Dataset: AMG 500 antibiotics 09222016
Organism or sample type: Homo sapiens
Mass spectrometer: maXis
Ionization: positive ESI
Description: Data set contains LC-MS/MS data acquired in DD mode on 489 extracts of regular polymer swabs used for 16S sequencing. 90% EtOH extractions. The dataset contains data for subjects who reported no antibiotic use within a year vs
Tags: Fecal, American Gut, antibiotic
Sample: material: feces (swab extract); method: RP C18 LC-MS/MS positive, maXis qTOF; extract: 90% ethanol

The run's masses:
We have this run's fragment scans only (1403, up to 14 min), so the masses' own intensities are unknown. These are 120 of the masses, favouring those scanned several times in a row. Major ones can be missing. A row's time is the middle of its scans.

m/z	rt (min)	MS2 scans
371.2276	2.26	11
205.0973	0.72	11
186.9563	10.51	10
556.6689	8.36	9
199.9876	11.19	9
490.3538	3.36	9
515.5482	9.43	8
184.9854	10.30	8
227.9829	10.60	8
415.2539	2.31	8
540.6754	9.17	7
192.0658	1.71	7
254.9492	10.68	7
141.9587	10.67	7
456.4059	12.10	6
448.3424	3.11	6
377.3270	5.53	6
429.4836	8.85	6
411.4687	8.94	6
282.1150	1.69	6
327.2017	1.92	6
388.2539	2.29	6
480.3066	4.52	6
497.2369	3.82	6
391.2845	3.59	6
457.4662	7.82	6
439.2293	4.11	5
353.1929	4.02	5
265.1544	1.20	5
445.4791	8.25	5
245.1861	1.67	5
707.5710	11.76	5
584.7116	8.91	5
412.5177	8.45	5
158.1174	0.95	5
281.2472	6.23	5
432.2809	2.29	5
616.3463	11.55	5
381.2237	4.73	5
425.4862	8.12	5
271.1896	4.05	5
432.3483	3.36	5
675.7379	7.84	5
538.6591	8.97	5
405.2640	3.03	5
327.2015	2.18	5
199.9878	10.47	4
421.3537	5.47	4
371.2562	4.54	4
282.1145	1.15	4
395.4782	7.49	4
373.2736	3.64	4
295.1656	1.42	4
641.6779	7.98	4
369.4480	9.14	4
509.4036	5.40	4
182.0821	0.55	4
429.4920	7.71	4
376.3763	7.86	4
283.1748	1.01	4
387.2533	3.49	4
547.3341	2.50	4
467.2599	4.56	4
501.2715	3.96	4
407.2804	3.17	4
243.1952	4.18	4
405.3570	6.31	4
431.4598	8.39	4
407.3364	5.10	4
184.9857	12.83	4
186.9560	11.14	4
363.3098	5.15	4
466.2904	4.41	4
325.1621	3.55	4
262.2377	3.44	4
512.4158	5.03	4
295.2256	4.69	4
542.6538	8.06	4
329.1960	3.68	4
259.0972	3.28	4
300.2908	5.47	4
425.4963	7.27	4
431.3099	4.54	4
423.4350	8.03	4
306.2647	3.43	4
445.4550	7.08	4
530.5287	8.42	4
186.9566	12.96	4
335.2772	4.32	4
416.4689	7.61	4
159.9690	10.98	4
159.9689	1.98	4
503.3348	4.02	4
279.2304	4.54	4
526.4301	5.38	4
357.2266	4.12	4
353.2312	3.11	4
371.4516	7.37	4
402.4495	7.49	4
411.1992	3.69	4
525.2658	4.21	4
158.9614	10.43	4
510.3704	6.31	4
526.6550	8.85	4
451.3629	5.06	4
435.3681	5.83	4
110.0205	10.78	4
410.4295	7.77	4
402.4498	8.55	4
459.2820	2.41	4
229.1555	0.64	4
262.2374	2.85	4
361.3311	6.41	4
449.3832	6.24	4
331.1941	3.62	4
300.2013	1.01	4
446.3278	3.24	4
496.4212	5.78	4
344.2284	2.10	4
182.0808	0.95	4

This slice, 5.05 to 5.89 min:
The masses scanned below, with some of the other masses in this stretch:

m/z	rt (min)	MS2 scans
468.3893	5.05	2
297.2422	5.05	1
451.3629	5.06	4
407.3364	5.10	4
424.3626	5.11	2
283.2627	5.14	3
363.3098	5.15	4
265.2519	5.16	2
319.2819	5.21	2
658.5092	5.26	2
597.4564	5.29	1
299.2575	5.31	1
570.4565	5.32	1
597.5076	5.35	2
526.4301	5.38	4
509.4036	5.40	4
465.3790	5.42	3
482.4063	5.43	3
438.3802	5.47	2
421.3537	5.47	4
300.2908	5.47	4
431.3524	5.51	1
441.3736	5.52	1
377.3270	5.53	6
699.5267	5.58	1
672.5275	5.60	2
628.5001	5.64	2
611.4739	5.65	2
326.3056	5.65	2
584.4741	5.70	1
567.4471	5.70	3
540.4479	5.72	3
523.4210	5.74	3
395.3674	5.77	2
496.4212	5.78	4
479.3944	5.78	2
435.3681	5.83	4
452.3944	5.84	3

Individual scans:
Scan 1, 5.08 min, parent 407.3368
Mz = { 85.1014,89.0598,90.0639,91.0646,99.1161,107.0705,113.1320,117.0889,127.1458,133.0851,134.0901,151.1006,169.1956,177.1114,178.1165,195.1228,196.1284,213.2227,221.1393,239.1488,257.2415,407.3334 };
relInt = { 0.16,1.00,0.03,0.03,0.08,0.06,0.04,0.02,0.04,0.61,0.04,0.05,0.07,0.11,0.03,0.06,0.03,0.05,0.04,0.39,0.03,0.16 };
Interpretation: Level 2: Laureth-5 | C22H46O6 | [M+H]+ | CCCCCCCCCCCCOCCOCCOCCOCCOCCO Chain isomers are possible. Belongs to Organic oxygen compounds / Organooxygen compounds.
Annotated peaks:
- 85.1014 C6H13+
- 99.1161 C7H15+
- 113.1320 C8H17+
- 169.1956 C12H25+
- 195.1228 C8H19O5+
- 239.1488 C10H23O6+
- 407.3334 precursor

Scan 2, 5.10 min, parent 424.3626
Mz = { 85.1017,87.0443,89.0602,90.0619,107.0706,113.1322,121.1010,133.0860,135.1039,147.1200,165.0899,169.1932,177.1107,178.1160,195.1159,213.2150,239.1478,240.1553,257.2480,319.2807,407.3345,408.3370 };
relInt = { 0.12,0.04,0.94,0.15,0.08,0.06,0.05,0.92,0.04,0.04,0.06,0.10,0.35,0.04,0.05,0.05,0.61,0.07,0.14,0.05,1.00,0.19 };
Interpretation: Comes out with scan 1, and together they fit one molecule, C22H46O6, as [M+H]+ there and [M+NH4]+ here. [M+NH4]+ of C22H46O6; probably Laureth-5, CCCCCCCCCCCCOCCOCCOCCOCCOCCO or a near isomer. (p = 0.79). Likely class: Organooxygen compounds.
Annotated peaks:
- 85.1017 C6H13+
- 87.0443 C4H7O2+
- 107.0706 C4H11O3+
- 113.1322 C8H17+
- 121.1010 C9H13+
- 165.0899 C10H13O2+
- 239.1478 C10H23O6+
- 407.3345 C22H47O6+ loss of NH3

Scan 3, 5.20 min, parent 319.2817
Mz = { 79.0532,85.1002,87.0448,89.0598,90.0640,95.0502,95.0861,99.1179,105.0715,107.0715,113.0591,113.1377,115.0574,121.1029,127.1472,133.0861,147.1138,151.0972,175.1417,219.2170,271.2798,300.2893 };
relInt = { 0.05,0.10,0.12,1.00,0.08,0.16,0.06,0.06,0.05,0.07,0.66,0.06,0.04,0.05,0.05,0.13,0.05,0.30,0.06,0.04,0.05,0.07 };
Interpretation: [M+H]+ of C18H38O4; a weak lead is Triethylene Glycol Monododecyl Ether, CCCCCCCCCCCCOCCOCCOCCO or something close to it. (p = 0.62). Likely class: Organooxygen compounds.
Annotated peaks:
- 79.0532 C6H7+
- 85.1002 C6H13+
- 87.0448 C4H7O2+
- 95.0502 C6H7O+
- 95.0861 C7H11+
- 99.1179 C7H15+
- 113.0591 C6H9O2+
- 127.1472 C9H19+
- 151.0972 C6H15O4+
Possible structures for C18H38O4 [M+H]+ (probability):
- Triethylene Glycol Monododecyl Ether, CCCCCCCCCCCCOCCOCCOCCO: 0.25
- not listed: 0.75

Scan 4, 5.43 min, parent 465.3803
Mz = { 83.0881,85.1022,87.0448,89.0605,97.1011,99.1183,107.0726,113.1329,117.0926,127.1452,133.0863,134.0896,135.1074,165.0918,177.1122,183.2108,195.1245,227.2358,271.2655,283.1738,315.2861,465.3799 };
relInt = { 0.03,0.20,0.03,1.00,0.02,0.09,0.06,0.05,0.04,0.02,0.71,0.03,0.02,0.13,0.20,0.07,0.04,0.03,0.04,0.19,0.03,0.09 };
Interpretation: Likely formula C25H52O7 ([M+H]+, ion C25H53O7+). (p = 0.97). Likely class: Organooxygen compounds.
Annotated peaks:
- 85.1022 C6H13+
- 113.1329 C8H17+
- 165.0918 C10H13O2+
- 183.2108 C13H27+
- 283.1738 C12H27O7+
- 465.3799 precursor

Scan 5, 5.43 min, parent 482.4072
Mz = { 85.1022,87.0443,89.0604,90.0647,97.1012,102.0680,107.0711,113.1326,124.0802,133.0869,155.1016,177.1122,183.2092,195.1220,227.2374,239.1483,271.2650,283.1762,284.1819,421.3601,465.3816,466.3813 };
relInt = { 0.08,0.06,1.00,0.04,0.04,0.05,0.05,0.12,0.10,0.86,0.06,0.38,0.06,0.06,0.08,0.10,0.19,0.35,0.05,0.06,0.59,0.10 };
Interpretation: Comes out with scan 4, and the two masses fit one molecule, C25H52O7, as [M+H]+ there and [M+NH4]+ here. The ion is then C25H56NO7+.
Annotated peaks:
- 85.1022 C6H13+
- 87.0443 C4H7O2+
- 97.1012 C7H13+
- 107.0711 C4H11O3+
- 113.1326 C8H17+
- 183.2092 C13H27+
- 195.1220 C8H19O5+
- 227.2374 C15H31O+
- 239.1483 C10H23O6+
- 283.1762 C12H27O7+
- 465.3816 C25H53O7+ loss of NH3

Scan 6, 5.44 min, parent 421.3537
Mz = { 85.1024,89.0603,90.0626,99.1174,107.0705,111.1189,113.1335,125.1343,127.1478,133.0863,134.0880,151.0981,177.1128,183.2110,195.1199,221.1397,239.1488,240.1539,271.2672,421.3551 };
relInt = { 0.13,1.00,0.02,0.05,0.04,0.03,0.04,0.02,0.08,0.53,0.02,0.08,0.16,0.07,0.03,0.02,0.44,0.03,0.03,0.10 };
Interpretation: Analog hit: Laureth-5 | CCCCCCCCCCCCOCCOCCOCCOCCOCCO | [M+H]+ | delta +14.0157 | +CH2. Ion C23H49O6+, neutral C23H48O6. Reads as one more CH2 (methylated form or homolog). The formula is firmer than the structure.
Annotated peaks:
- 85.1024 C6H13+
- 99.1174 C7H15+
- 113.1335 C8H17+
- 127.1478 C9H19+
- 183.2110 C13H27+
- 239.1488 C10H23O6+
- 421.3551 precursor

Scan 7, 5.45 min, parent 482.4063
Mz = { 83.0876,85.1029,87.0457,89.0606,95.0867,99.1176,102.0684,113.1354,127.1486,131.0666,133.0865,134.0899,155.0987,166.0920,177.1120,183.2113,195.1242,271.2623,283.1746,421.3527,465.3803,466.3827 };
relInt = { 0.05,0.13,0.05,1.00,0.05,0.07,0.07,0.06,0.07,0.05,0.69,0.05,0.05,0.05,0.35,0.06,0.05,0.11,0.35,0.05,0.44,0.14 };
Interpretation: Appears at about the same time as scan 4, and together they fit one molecule, C25H52O7, as [M+H]+ there and [M+NH4]+ here. So this ion is probably C25H56NO7+.
Annotated peaks:
- 95.0867 C7H11+
- 99.1176 C7H15+
- 127.1486 C9H19+
- 183.2113 C13H27+
- 195.1242 C8H19O5+
- 283.1746 C12H27O7+
- 421.3527 C23H49O6+ loss of C2H7NO
- 465.3803 C25H53O7+ loss of NH3

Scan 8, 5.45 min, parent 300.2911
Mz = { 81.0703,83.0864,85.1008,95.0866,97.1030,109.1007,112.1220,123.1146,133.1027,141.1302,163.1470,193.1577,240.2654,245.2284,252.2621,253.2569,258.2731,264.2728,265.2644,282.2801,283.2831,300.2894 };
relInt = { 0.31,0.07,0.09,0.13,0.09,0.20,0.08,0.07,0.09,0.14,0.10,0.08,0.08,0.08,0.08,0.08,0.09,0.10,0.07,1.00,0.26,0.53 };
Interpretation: Ion formula C18H38NO2+; adduct and structure open. (p = 0.95).
Annotated peaks:
- 81.0703 C6H9+
- 83.0864 C6H11+
- 85.1008 C6H13+
- 95.0866 C7H11+
- 109.1007 C8H13+
- 163.1470 C12H19+
- 282.2801 C18H36NO+ loss of H2O
- 300.2894 precursor

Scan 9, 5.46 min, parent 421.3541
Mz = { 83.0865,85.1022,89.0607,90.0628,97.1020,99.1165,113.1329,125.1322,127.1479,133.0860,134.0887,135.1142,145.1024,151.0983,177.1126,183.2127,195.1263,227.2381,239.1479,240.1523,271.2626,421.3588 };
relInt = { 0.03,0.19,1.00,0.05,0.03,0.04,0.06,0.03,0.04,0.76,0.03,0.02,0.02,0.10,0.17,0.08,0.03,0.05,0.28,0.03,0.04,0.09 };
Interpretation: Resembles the [M+H]+ spectrum of Laureth-5 (CCCCCCCCCCCCOCCOCCOCCOCCOCCO, m/z 407.3367); the precursor differs by +CH2. Formula C23H48O6, [M+H]+. Reads as one more CH2 (methylated form or homolog). The formula is firmer than the structure.
Annotated peaks:
- 85.1022 C6H13+
- 97.1020 C7H13+
- 99.1165 C7H15+
- 113.1329 C8H17+
- 125.1322 C9H17+
- 127.1479 C9H19+
- 239.1479 C10H23O6+

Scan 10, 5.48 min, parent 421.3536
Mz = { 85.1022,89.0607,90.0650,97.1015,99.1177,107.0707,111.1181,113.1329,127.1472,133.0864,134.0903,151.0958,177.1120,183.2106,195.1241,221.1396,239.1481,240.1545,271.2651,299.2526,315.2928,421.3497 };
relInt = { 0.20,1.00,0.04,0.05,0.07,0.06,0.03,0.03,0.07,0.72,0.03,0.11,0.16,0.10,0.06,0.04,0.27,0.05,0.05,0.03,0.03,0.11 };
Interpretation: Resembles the [M+H]+ spectrum of Laureth-5 (CCCCCCCCCCCCOCCOCCOCCOCCOCCO, m/z 407.3367); the precursor differs by +CH2. Formula C23H48O6, [M+H]+. Reads as one more CH2 (methylated form or homolog). The link is tentative.
Annotated peaks:
- 85.1022 C6H13+
- 97.1015 C7H13+
- 99.1177 C7H15+
- 113.1329 C8H17+
- 127.1472 C9H19+
- 151.0958 C6H15O4+
- 183.2106 C13H27+
- 195.1241 C8H19O5+
- 239.1481 C10H23O6+
- 421.3497 precursor

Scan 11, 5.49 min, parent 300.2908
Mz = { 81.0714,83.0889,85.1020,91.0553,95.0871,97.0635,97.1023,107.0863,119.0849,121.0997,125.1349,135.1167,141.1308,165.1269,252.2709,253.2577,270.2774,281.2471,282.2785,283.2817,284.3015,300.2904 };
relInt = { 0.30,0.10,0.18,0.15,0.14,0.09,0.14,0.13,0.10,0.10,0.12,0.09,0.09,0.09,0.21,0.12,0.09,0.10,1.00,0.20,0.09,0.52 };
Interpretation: Ion formula C18H38NO2+; adduct and structure open. (p = 0.97).
Annotated peaks:
- 85.1020 C6H13+
- 91.0553 C7H7+
- 97.0635 C6H9O+
- 97.1023 C7H13+
- 107.0863 C8H11+
- 119.0849 C9H11+
- 135.1167 C10H15+
- 165.1269 C11H17O+
- 270.2774 C17H36NO+ loss of CH2O
- 282.2785 C18H36NO+ loss of H2O
- 300.2904 precursor

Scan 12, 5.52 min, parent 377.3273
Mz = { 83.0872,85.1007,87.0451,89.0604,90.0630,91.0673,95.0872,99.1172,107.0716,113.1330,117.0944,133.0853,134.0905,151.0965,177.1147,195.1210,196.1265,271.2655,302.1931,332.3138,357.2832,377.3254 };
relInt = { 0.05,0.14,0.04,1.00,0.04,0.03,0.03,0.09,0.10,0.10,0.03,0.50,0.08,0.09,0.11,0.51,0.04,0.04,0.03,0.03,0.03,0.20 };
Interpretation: Likely formula C21H44O5 ([M+H]+, ion C21H45O5+). (p = 0.98). Likely class: Organooxygen compounds.
Annotated peaks:
- 85.1007 C6H13+
- 99.1172 C7H15+
- 113.1330 C8H17+
- 151.0965 C6H15O4+
- 195.1210 C8H19O5+
- 377.3254 precursor
Possible structures for C21H44O5 [M+H]+ (probability):
- 2-[2-[2-(2-tridecoxyethoxy)ethoxy]ethoxy]ethanol, CCCCCCCCCCCCCOCCOCCOCCOCCO: 0.43
- 2-[2-[2-[2-(11-methyldodecoxy)ethoxy]ethoxy]ethoxy]ethanol, CC(C)CCCCCCCCCCOCCOCCOCCOCCO: 0.05
- not listed: 0.52

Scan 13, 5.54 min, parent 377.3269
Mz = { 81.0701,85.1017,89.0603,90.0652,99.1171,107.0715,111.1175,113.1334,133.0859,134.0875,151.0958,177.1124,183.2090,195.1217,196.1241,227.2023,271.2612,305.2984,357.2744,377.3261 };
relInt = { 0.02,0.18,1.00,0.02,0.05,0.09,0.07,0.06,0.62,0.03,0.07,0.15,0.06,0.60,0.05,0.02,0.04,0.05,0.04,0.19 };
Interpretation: Likely formula C21H44O5 ([M+H]+, ion C21H45O5+). (p = 0.98). Likely class: Organooxygen compounds.
Annotated peaks:
- 85.1017 C6H13+
- 99.1171 C7H15+
- 111.1175 C8H15+
- 113.1334 C8H17+
- 151.0958 C6H15O4+
- 195.1217 C8H19O5+
- 271.2612 C17H35O2+
- 377.3261 precursor
Possible structures for C21H44O5 [M+H]+ (probability):
- 2-[2-[2-(2-tridecoxyethoxy)ethoxy]ethoxy]ethanol, CCCCCCCCCCCCCOCCOCCOCCOCCO: 0.43
- 2-[2-[2-[2-(11-methyldodecoxy)ethoxy]ethoxy]ethoxy]ethanol, CC(C)CCCCCCCCCCOCCOCCOCCOCCO: 0.05
- not listed: 0.52

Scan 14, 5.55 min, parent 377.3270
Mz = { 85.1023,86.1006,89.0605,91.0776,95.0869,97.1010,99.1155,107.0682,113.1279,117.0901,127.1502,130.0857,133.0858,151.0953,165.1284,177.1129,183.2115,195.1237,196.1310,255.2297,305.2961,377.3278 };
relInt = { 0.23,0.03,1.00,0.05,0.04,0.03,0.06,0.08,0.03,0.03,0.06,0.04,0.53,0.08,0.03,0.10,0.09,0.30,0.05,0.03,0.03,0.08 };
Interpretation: Likely formula C21H44O5 ([M+H]+, ion C21H45O5+). (p = 0.97). Likely class: Organooxygen compounds.
Annotated peaks:
- 85.1023 C6H13+
- 99.1155 C7H15+
- 151.0953 C6H15O4+
- 183.2115 C13H27+
- 195.1237 C8H19O5+
- 377.3278 precursor
Possible structures for C21H44O5 [M+H]+ (probability):
- 2-[2-[2-(2-tridecoxyethoxy)ethoxy]ethoxy]ethanol, CCCCCCCCCCCCCOCCOCCOCCOCCO: 0.43
- 2-[2-[2-[2-(11-methyldodecoxy)ethoxy]ethoxy]ethoxy]ethanol, CC(C)CCCCCCCCCCOCCOCCOCCOCCO: 0.05
- not listed: 0.52

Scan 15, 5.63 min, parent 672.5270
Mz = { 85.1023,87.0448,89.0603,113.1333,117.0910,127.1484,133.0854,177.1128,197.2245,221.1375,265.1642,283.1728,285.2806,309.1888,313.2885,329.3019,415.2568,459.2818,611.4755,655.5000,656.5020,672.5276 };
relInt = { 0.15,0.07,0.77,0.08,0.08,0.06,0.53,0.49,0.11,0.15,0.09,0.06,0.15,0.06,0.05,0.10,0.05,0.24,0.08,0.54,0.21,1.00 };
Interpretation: Likely formula C34H70O11 ([M+NH4]+, ion C34H74NO11+). (p = 0.78). Likely class: Organooxygen compounds. A better scan would help confirm this.
Annotated peaks:
- 85.1023 C6H13+
- 87.0448 C4H7O2+
- 89.0603 C4H9O2+
- 113.1333 C8H17+
- 117.0910 C6H13O2+
- 127.1484 C9H19+
- 133.0854 C6H13O3+
- 177.1128 C8H17O4+
- 221.1375 C10H21O5+
- 265.1642 C12H25O6+
- 283.1728 C12H27O7+
- 285.2806 C18H37O2+
- 309.1888 C14H29O7+
- 313.2885 C23H37+
- 415.2568 C18H39O10+
- 459.2818 C20H43O11+
- 611.4755 C32H67O10+ loss of C2H7NO
- 655.5000 C34H71O11+ loss of NH3
- 672.5276 precursor
Possible structures for C34H70O11 [M+NH4]+ (probability):
- CCCCCCCCCCCCCCOCCOCCOCCOCCOCCOCCOCCOCCOCCOCCO: 0.35
- not listed: 0.65

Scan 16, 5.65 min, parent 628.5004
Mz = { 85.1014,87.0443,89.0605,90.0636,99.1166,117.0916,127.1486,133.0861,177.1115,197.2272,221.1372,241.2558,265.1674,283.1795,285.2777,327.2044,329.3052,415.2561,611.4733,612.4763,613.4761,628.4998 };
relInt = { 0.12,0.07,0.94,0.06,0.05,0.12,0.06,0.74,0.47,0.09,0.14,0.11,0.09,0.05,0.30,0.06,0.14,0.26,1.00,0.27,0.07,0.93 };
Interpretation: Level 3: related to the [M+NH4]+ ion of Polidocanol, CCCCCCCCCCCCOCCOCCOCCOCCOCCOCCOCCOCCOCCO, with +C2H4 (+28.0313 Da). Likely C32H66O10, observed as [M+NH4]+. The formula is firmer than the structure.
Annotated peaks:
- 85.1014 C6H13+
- 87.0443 C4H7O2+
- 89.0605 C4H9O2+
- 99.1166 C7H15+
- 117.0916 C6H13O2+
- 127.1486 C9H19+
- 133.0861 C6H13O3+
- 177.1115 C8H17O4+
- 197.2272 C14H29+
- 221.1372 C10H21O5+
- 285.2777 C18H37O2+
- 329.3052 C20H41O3+
- 415.2561 C18H39O10+
- 611.4733 C32H67O10+ loss of NH3
- 628.4998 precursor

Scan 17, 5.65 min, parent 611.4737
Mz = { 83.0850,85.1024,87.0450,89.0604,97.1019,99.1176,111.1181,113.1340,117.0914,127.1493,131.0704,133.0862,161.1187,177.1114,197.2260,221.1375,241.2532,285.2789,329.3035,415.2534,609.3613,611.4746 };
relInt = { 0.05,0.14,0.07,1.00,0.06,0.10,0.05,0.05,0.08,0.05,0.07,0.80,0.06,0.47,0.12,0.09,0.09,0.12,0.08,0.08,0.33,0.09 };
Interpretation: Appears at about the same time as scan 16, and the two masses fit one molecule, C32H66O10, as [M+NH4]+ there and [M+H]+ here. [M+H]+ of C32H66O10; a weak lead is CCCCCCCCCCCCCCOCCOCCOCCOCCOCCOCCOCCOCCOCCO or something close to it. (p = 0.51). Likely class: Organooxygen compounds.
Annotated peaks:
- 83.0850 C6H11+
- 87.0450 C4H7O2+
- 89.0604 C4H9O2+
- 97.1019 C7H13+
- 99.1176 C7H15+
- 117.0914 C6H13O2+
- 127.1493 C9H19+
- 131.0704 C6H11O3+
- 133.0862 C6H13O3+
- 177.1114 C8H17O4+
- 197.2260 C14H29+
- 221.1375 C10H21O5+
- 241.2532 C16H33O+
- 285.2789 C18H37O2+
- 329.3035 C20H41O3+
- 415.2534 C18H39O10+
- 611.4746 precursor
Possible structures for C32H66O10 [M+H]+ (probability):
- CCCCCCCCCCCCCCOCCOCCOCCOCCOCCOCCOCCOCCOCCO: 0.40
- not listed: 0.60

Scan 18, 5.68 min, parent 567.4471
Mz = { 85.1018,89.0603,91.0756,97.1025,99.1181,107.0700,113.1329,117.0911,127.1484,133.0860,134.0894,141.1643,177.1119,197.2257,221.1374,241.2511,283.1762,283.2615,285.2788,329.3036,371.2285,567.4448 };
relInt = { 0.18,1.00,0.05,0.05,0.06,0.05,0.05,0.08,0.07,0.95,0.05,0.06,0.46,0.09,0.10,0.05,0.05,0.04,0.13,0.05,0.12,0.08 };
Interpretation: Likely formula C30H62O9 ([M+H]+, ion C30H63O9+). (p = 0.95). Likely class: Organooxygen compounds.
Annotated peaks:
- 85.1018 C6H13+
- 89.0603 C4H9O2+
- 91.0756 C4H11O2+
- 107.0700 C4H11O3+
- 113.1329 C8H17+
- 117.0911 C6H13O2+
- 127.1484 C9H19+
- 133.0860 C6H13O3+
- 141.1643 C10H21+
- 177.1119 C8H17O4+
- 197.2257 C14H29+
- 221.1374 C10H21O5+
- 241.2511 C16H33O+
- 283.1762 C12H27O7+
- 283.2615 C18H35O2+
- 285.2788 C18H37O2+
- 329.3036 C20H41O3+
- 371.2285 C16H35O9+
- 567.4448 precursor
Possible structures for C30H62O9 [M+H]+ (probability):
- CCCCCCCCCCCCCCOCCOCCOCCOCCOCCOCCOCCOCCO: 0.49
- not listed: 0.51

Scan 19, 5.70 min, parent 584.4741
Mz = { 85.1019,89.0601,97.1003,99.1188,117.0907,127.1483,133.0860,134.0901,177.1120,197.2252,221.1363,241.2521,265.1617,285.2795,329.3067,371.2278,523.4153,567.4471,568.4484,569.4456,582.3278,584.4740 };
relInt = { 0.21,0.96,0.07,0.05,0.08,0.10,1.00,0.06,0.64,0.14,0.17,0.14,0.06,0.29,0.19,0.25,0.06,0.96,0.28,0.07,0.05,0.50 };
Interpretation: Appears at about the same time as scan 18, and the two masses fit one molecule, C30H62O9, as [M+H]+ there and [M+NH4]+ here. [M+NH4]+ of C30H62O9; a weak lead is CCCCCCCCCCCCCCOCCOCCOCCOCCOCCOCCOCCOCCO or something close to it. (p = 0.51). Likely class: Organooxygen compounds.
Annotated peaks:
- 85.1019 C6H13+
- 89.0601 C4H9O2+
- 97.1003 C7H13+
- 117.0907 C6H13O2+
- 127.1483 C9H19+
- 133.0860 C6H13O3+
- 177.1120 C8H17O4+
- 197.2252 C14H29+
- 241.2521 C16H33O+
- 285.2795 C18H37O2+
- 371.2278 C16H35O9+
- 567.4471 C30H63O9+ loss of NH3
- 584.4740 precursor

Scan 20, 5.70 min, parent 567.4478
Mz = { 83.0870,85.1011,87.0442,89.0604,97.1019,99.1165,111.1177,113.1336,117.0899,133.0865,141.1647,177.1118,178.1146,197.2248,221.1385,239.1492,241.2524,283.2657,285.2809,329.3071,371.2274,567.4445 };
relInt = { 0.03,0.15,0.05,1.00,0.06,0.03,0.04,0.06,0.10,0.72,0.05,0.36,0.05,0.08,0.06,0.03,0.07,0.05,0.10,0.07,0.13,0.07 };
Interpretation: Appears at about the same time as scan 19, and together they fit one molecule, C30H62O9, as [M+NH4]+ there and [M+H]+ here. The ion is then C30H63O9+.
Annotated peaks:
- 85.1011 C6H13+
- 87.0442 C4H7O2+
- 89.0604 C4H9O2+
- 97.1019 C7H13+
- 111.1177 C8H15+
- 113.1336 C8H17+
- 117.0899 C6H13O2+
- 133.0865 C6H13O3+
- 141.1647 C10H21+
- 177.1118 C8H17O4+
- 197.2248 C14H29+
- 221.1385 C10H21O5+
- 241.2524 C16H33O+
- 285.2809 C18H37O2+
- 329.3071 C20H41O3+
- 371.2274 C16H35O9+
- 567.4445 precursor
Possible structures for C30H62O9 [M+H]+ (probability):
- CCCCCCCCCCCCCCOCCOCCOCCOCCOCCOCCOCCOCCO: 0.49
- not listed: 0.51

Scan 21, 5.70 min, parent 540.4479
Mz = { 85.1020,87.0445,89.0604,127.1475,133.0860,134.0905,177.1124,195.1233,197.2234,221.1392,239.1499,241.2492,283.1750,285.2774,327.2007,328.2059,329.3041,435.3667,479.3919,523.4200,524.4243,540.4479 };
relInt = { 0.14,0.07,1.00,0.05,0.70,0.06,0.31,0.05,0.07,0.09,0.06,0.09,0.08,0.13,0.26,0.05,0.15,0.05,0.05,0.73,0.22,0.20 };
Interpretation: [M+NH4]+ of C28H58O8; a weak lead is CCCCCCCCCCCCCCOCCOCCOCCOCCOCCOCCOCCO or something close to it. (p = 0.51). Likely class: Organooxygen compounds.
Annotated peaks:
- 85.1020 C6H13+
- 87.0445 C4H7O2+
- 127.1475 C9H19+
- 195.1233 C8H19O5+
- 239.1499 C10H23O6+
- 283.1750 C12H27O7+
- 285.2774 C18H37O2+
- 327.2007 C14H31O8+
- 435.3667 C24H51O6+
- 479.3919 C26H55O7+ loss of C2H7NO
- 523.4200 C28H59O8+ loss of NH3
- 540.4479 precursor

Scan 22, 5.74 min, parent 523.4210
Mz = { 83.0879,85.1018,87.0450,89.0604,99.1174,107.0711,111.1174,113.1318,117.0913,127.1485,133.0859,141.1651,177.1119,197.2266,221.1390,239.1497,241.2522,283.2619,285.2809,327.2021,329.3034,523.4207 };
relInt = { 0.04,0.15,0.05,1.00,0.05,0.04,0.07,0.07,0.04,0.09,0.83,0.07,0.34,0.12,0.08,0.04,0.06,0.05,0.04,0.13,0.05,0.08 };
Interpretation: Comes out with scan 21, and together they fit one molecule, C28H58O8, as [M+NH4]+ there and [M+H]+ here. That would make the ion C28H59O8+.
Annotated peaks:
- 85.1018 C6H13+
- 87.0450 C4H7O2+
- 99.1174 C7H15+
- 111.1174 C8H15+
- 113.1318 C8H17+
- 117.0913 C6H13O2+
- 127.1485 C9H19+
- 197.2266 C14H29+
- 241.2522 C16H33O+
- 283.2619 C18H35O2+
- 285.2809 C18H37O2+
- 327.2021 C14H31O8+
- 329.3034 C20H41O3+
- 523.4207 precursor
Possible structures for C28H58O8 [M+H]+ (probability):
- CCCCCCCCCCCCCCOCCOCCOCCOCCOCCOCCOCCO: 0.45
- not listed: 0.55

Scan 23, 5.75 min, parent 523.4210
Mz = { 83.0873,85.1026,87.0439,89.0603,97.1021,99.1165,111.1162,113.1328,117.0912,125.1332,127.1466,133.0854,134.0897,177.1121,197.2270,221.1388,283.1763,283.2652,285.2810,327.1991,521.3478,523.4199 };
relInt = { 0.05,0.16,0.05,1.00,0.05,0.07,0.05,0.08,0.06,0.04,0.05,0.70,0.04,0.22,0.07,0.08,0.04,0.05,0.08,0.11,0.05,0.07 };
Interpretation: Comes out with scan 21, and together they fit one molecule, C28H58O8, as [M+NH4]+ there and [M+H]+ here. That would make the ion C28H59O8+.
Annotated peaks:
- 87.0439 C4H7O2+
- 97.1021 C7H13+
- 99.1165 C7H15+
- 111.1162 C8H15+
- 113.1328 C8H17+
- 117.0912 C6H13O2+
- 197.2270 C14H29+
- 283.1763 C12H27O7+
- 283.2652 C18H35O2+
- 327.1991 C14H31O8+
- 523.4199 precursor
Possible structures for C28H58O8 [M+H]+ (probability):
- CCCCCCCCCCCCCCOCCOCCOCCOCCOCCOCCOCCO: 0.45
- not listed: 0.55

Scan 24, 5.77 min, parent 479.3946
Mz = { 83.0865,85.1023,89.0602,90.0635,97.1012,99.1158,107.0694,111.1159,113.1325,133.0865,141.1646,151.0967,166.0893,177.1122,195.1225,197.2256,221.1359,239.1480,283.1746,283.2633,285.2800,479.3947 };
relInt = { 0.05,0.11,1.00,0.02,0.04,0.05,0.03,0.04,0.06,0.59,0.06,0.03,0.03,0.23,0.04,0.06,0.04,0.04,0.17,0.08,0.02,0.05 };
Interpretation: Likely formula C26H54O7 ([M+H]+, ion C26H55O7+). (p = 0.98). Likely class: Organooxygen compounds.
Annotated peaks:
- 83.0865 C6H11+
- 85.1023 C6H13+
- 97.1012 C7H13+
- 99.1158 C7H15+
- 113.1325 C8H17+
- 141.1646 C10H21+
- 195.1225 C8H19O5+
- 197.2256 C14H29+
- 239.1480 C10H23O6+
- 283.1746 C12H27O7+
- 479.3947 precursor
Possible structures for C26H54O7 [M+H]+ (probability):
- 3,6,9,12,15,18-Hexaoxadotriacontan-1-ol, CCCCCCCCCCCCCCOCCOCCOCCOCCOCCOCCO: 0.47
- not listed: 0.53

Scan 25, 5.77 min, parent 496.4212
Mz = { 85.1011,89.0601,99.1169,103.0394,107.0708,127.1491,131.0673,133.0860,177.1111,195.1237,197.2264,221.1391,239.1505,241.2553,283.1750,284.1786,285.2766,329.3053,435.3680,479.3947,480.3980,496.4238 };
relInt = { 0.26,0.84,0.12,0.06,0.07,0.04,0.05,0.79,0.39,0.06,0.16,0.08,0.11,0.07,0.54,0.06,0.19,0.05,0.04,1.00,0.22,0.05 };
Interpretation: Elutes with scan 24, and together they fit one molecule, C26H54O7, as [M+H]+ there and [M+NH4]+ here. [M+NH4]+ of C26H54O7; a weak lead is 3,6,9,12,15,18-Hexaoxadotriacontan-1-ol, CCCCCCCCCCCCCCOCCOCCOCCOCCOCCOCCO or something close to it. (p = 0.65). Likely class: Organooxygen compounds.
Annotated peaks:
- 85.1011 C6H13+
- 99.1169 C7H15+
- 103.0394 C4H7O3+
- 107.0708 C4H11O3+
- 195.1237 C8H19O5+
- 197.2264 C14H29+
- 239.1505 C10H23O6+
- 283.1750 C12H27O7+
- 435.3680 C24H51O6+ loss of C2H7NO
- 479.3947 C26H55O7+ loss of NH3
- 496.4238 precursor

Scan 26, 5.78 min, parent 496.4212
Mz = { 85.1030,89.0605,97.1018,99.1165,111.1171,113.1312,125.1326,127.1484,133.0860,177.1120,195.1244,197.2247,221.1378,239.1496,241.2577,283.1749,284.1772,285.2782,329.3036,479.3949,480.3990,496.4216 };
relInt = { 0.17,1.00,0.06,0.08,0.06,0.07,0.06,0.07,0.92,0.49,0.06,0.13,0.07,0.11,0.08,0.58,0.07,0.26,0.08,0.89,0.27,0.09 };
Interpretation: Comes out with scan 24, and the two masses fit one molecule, C26H54O7, as [M+H]+ there and [M+NH4]+ here. [M+NH4]+ of C26H54O7; a weak lead is 3,6,9,12,15,18-Hexaoxadotriacontan-1-ol, CCCCCCCCCCCCCCOCCOCCOCCOCCOCCOCCO or something close to it. (p = 0.65). Likely class: Organooxygen compounds.
Annotated peaks:
- 97.1018 C7H13+
- 99.1165 C7H15+
- 111.1171 C8H15+
- 113.1312 C8H17+
- 125.1326 C9H17+
- 127.1484 C9H19+
- 197.2247 C14H29+
- 239.1496 C10H23O6+
- 283.1749 C12H27O7+
- 479.3949 C26H55O7+ loss of NH3
- 496.4216 precursor

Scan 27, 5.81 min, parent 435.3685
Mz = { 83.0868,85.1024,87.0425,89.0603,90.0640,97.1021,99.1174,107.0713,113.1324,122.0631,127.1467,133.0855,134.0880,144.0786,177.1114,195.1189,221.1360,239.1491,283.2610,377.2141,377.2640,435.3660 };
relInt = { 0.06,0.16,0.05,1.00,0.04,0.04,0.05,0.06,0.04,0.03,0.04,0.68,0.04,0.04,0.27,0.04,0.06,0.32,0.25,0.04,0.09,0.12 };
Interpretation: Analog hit: Laureth-5 | CCCCCCCCCCCCOCCOCCOCCOCCOCCO | [M+H]+ | delta +28.0313 | +C2H4. That gives C24H50O6 ([M+H]+). Treat the relationship as a lead only.
Annotated peaks:
- 85.1024 C6H13+
- 97.1021 C7H13+
- 99.1174 C7H15+
- 113.1324 C8H17+
- 127.1467 C9H19+
- 239.1491 C10H23O6+
- 435.3660 precursor

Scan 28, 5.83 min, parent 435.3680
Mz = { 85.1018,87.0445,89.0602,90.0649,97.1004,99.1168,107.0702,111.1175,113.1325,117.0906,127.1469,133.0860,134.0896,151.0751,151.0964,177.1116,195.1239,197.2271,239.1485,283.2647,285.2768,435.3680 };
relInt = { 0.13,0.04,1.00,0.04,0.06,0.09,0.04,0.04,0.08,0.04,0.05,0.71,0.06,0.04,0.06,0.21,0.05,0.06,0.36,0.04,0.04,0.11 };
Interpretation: Level 3: related to the [M+H]+ ion of Laureth-5, CCCCCCCCCCCCOCCOCCOCCOCCOCCO, with +C2H4 (+28.0313 Da). Formula C24H50O6, [M+H]+. Probably C2H4 more (chain two carbons longer, or two methyls); the site is not known. The link is tentative.
Annotated peaks:
- 85.1018 C6H13+
- 97.1004 C7H13+
- 99.1168 C7H15+
- 111.1175 C8H15+
- 113.1325 C8H17+
- 117.0906 C6H13O2+
- 127.1469 C9H19+
- 151.0964 C6H15O4+
- 195.1239 C8H19O5+
- 197.2271 C14H29+
- 239.1485 C10H23O6+
- 435.3680 precursor

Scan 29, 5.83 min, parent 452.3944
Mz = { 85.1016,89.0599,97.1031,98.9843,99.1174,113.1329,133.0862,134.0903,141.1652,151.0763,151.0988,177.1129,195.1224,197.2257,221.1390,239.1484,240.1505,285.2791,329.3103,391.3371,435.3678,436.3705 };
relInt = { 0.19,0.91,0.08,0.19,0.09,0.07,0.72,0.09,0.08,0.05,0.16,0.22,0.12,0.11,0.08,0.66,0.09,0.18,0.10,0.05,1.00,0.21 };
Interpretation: Elutes with scan 27, and together they fit one molecule, C24H50O6, as [M+H]+ there and [M+NH4]+ here. The ion is then C24H54NO6+.
Annotated peaks:
- 85.1016 C6H13+
- 99.1174 C7H15+
- 113.1329 C8H17+
- 151.0763 C9H11O2+
- 195.1224 C8H19O5+
- 197.2257 C14H29+
- 239.1484 C10H23O6+
- 435.3678 C24H51O6+ loss of NH3
Possible structures for C24H50O6 [M+NH4]+ (probability):
- CCCCCCCCCCCCCCOCCOCCOCCOCCOCCO: 0.43
- CCCCCCCCOCCOCCOCCOCCOCCOCCCCCC: 0.08
- not listed: 0.49

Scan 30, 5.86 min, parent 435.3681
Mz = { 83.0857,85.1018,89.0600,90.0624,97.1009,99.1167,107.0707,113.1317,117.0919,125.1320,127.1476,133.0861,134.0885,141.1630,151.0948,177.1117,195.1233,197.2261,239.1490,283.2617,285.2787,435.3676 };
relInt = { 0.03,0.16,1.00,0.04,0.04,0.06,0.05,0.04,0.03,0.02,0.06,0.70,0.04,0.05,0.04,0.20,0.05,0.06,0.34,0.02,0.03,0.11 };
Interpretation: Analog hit: Laureth-5 | CCCCCCCCCCCCOCCOCCOCCOCCOCCO | [M+H]+ | delta +28.0313 | +C2H4. Likely C24H50O6, observed as [M+H]+. Suggests C2H4 more (chain two carbons longer, or two methyls). The link is tentative.
Annotated peaks:
- 85.1018 C6H13+
- 97.1009 C7H13+
- 99.1167 C7H15+
- 113.1317 C8H17+
- 117.0919 C6H13O2+
- 125.1320 C9H17+
- 127.1476 C9H19+
- 141.1630 C10H21+
- 195.1233 C8H19O5+
- 197.2261 C14H29+
- 239.1490 C10H23O6+
- 435.3676 precursor

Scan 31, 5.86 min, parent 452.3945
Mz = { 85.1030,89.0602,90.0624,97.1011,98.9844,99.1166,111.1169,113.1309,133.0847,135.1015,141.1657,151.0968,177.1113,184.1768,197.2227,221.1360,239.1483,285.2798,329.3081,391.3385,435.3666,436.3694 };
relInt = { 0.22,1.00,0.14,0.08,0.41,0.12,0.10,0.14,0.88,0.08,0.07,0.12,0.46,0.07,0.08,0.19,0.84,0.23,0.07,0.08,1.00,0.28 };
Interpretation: Comes out with scan 27, and the two masses fit one molecule, C24H50O6, as [M+H]+ there and [M+NH4]+ here. [M+NH4]+ of C24H50O6; a weak lead is CCCCCCCCCCCCCCOCCOCCOCCOCCOCCO or something close to it. (p = 0.51).
Annotated peaks:
- 97.1011 C7H13+
- 99.1166 C7H15+
- 111.1169 C8H15+
- 135.1015 C6H15O3+
- 151.0968 C6H15O4+
- 239.1483 C10H23O6+
- 391.3385 C22H47O5+ loss of C2H7NO
- 435.3666 C24H51O6+ loss of NH3
Possible structures for C24H50O6 [M+NH4]+ (probability):
- CCCCCCCCCCCCCCOCCOCCOCCOCCOCCO: 0.40
- not listed: 0.60

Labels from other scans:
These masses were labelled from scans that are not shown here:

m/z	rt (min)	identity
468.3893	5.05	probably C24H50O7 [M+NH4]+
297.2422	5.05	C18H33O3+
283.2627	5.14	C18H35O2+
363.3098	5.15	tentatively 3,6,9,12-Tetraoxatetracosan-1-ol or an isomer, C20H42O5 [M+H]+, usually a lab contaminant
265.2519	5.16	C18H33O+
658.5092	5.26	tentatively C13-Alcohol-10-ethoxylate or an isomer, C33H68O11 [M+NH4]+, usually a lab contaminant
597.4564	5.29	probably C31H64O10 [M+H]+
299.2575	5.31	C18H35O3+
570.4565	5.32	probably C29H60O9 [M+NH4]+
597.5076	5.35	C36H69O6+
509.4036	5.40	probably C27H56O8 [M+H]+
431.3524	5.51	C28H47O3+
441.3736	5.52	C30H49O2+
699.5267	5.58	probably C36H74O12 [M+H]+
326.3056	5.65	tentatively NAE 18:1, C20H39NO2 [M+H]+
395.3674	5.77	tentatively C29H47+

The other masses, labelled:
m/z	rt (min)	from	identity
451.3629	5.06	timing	probably [M+H]+ of the molecule that gives 468.3893 (C24H50O7)
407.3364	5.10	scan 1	putatively Laureth-5 or an isomer, C22H46O6 [M+H]+, usually a lab contaminant
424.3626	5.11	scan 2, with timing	probably [M+NH4]+ of the molecule that gives 407.3364 (putatively Laureth-5 or an isomer), usually a lab contaminant
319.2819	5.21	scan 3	tentatively Triethylene Glycol Monododecyl Ether or an isomer, C18H38O4 [M+H]+, usually a lab contaminant
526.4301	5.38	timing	probably [M+NH4]+ of the molecule that gives 509.4036 (C27H56O8)
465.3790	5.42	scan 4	probably C25H52O7 [M+H]+
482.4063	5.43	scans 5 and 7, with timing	probably [M+NH4]+ of the molecule that gives 465.3790 (C25H52O7)
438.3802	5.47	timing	probably [M+NH4]+ of the molecule that gives 421.3537 (C23H48O6)
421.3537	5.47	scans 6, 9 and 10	probably C23H48O6 [M+H]+
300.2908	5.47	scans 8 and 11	C18H38NO2+
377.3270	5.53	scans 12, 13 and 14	probably C21H44O5 [M+H]+
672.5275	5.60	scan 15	probably C34H70O11 [M+NH4]+, in a PEG-type series, so probably a contaminant
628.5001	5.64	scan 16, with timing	probably [M+NH4]+ of the molecule that gives 611.4739 (tentatively CCCCCCCCCCCCCCOCCOCCOCCOCCOCCOCCOCCOCCOCCO or an isomer), usually a lab contaminant
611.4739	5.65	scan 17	tentatively CCCCCCCCCCCCCCOCCOCCOCCOCCOCCOCCOCCOCCOCCO or an isomer, C32H66O10 [M+H]+, usually a lab contaminant
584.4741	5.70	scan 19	tentatively CCCCCCCCCCCCCCOCCOCCOCCOCCOCCOCCOCCOCCO or an isomer, C30H62O9 [M+NH4]+, usually a lab contaminant
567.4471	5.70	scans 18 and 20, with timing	probably [M+H]+ of the molecule that gives 584.4741 (tentatively CCCCCCCCCCCCCCOCCOCCOCCOCCOCCOCCOCCOCCO or an isomer), usually a lab contaminant
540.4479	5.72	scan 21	tentatively CCCCCCCCCCCCCCOCCOCCOCCOCCOCCOCCOCCO or an isomer, C28H58O8 [M+NH4]+, usually a lab contaminant
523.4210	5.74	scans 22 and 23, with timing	probably [M+H]+ of the molecule that gives 540.4479 (tentatively CCCCCCCCCCCCCCOCCOCCOCCOCCOCCOCCOCCO or an isomer), usually a lab contaminant
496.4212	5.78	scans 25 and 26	tentatively 3,6,9,12,15,18-Hexaoxadotriacontan-1-ol or an isomer, C26H54O7 [M+NH4]+, usually a lab contaminant
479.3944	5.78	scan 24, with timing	probably [M+H]+ of the molecule that gives 496.4212 (tentatively 3,6,9,12,15,18-Hexaoxadotriacontan-1-ol or an isomer), usually a lab contaminant
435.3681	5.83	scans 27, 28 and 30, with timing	probably [M+H]+ of the molecule that gives 452.3944 (tentatively CCCCCCCCCCCCCCOCCOCCOCCOCCOCCO or an isomer), usually a lab contaminant
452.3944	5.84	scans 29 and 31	tentatively CCCCCCCCCCCCCCOCCOCCOCCOCCOCCO or an isomer, C24H50O6 [M+NH4]+, usually a lab contaminant

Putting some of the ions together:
- At 5.05 min, 2 masses probably come from one molecule, C24H50O7: 468.3893 [M+NH4]+ and 451.3629 [M+H]+.
- At 5.10 min, 2 masses probably come from one molecule, putatively Laureth-5 or an isomer (C22H46O6), usually a lab contaminant: 407.3364 [M+H]+ and 424.3626 [M+NH4]+.
- At 5.40 min, 2 masses probably come from one molecule, C27H56O8: 509.4036 [M+H]+ and 526.4301 [M+NH4]+.
- At 5.42 min, 2 masses probably come from one molecule, C25H52O7: 465.3790 [M+H]+ and 482.4063 [M+NH4]+.
- At 5.47 min, 2 masses probably come from one molecule, C23H48O6: 421.3537 [M+H]+ and 438.3802 [M+NH4]+.
- At 5.65 min, 2 masses probably come from one molecule, tentatively CCCCCCCCCCCCCCOCCOCCOCCOCCOCCOCCOCCOCCOCCO or an isomer (C32H66O10), usually a lab contaminant: 611.4739 [M+H]+ and 628.5001 [M+NH4]+.
- At 5.70 min, 2 masses probably come from one molecule, tentatively CCCCCCCCCCCCCCOCCOCCOCCOCCOCCOCCOCCOCCO or an isomer (C30H62O9), usually a lab contaminant: 584.4741 [M+NH4]+ and 567.4471 [M+H]+.
- At 5.72 min, 2 masses probably come from one molecule, tentatively CCCCCCCCCCCCCCOCCOCCOCCOCCOCCOCCOCCO or an isomer (C28H58O8), usually a lab contaminant: 540.4479 [M+NH4]+ and 523.4210 [M+H]+.
- At 5.78 min, 2 masses probably come from one molecule, tentatively 3,6,9,12,15,18-Hexaoxadotriacontan-1-ol or an isomer (C26H54O7), usually a lab contaminant: 496.4212 [M+NH4]+ and 479.3944 [M+H]+.
- At 5.84 min, 2 masses probably come from one molecule, tentatively CCCCCCCCCCCCCCOCCOCCOCCOCCOCCO or an isomer (C24H50O6), usually a lab contaminant: 452.3944 [M+NH4]+ and 435.3681 [M+H]+.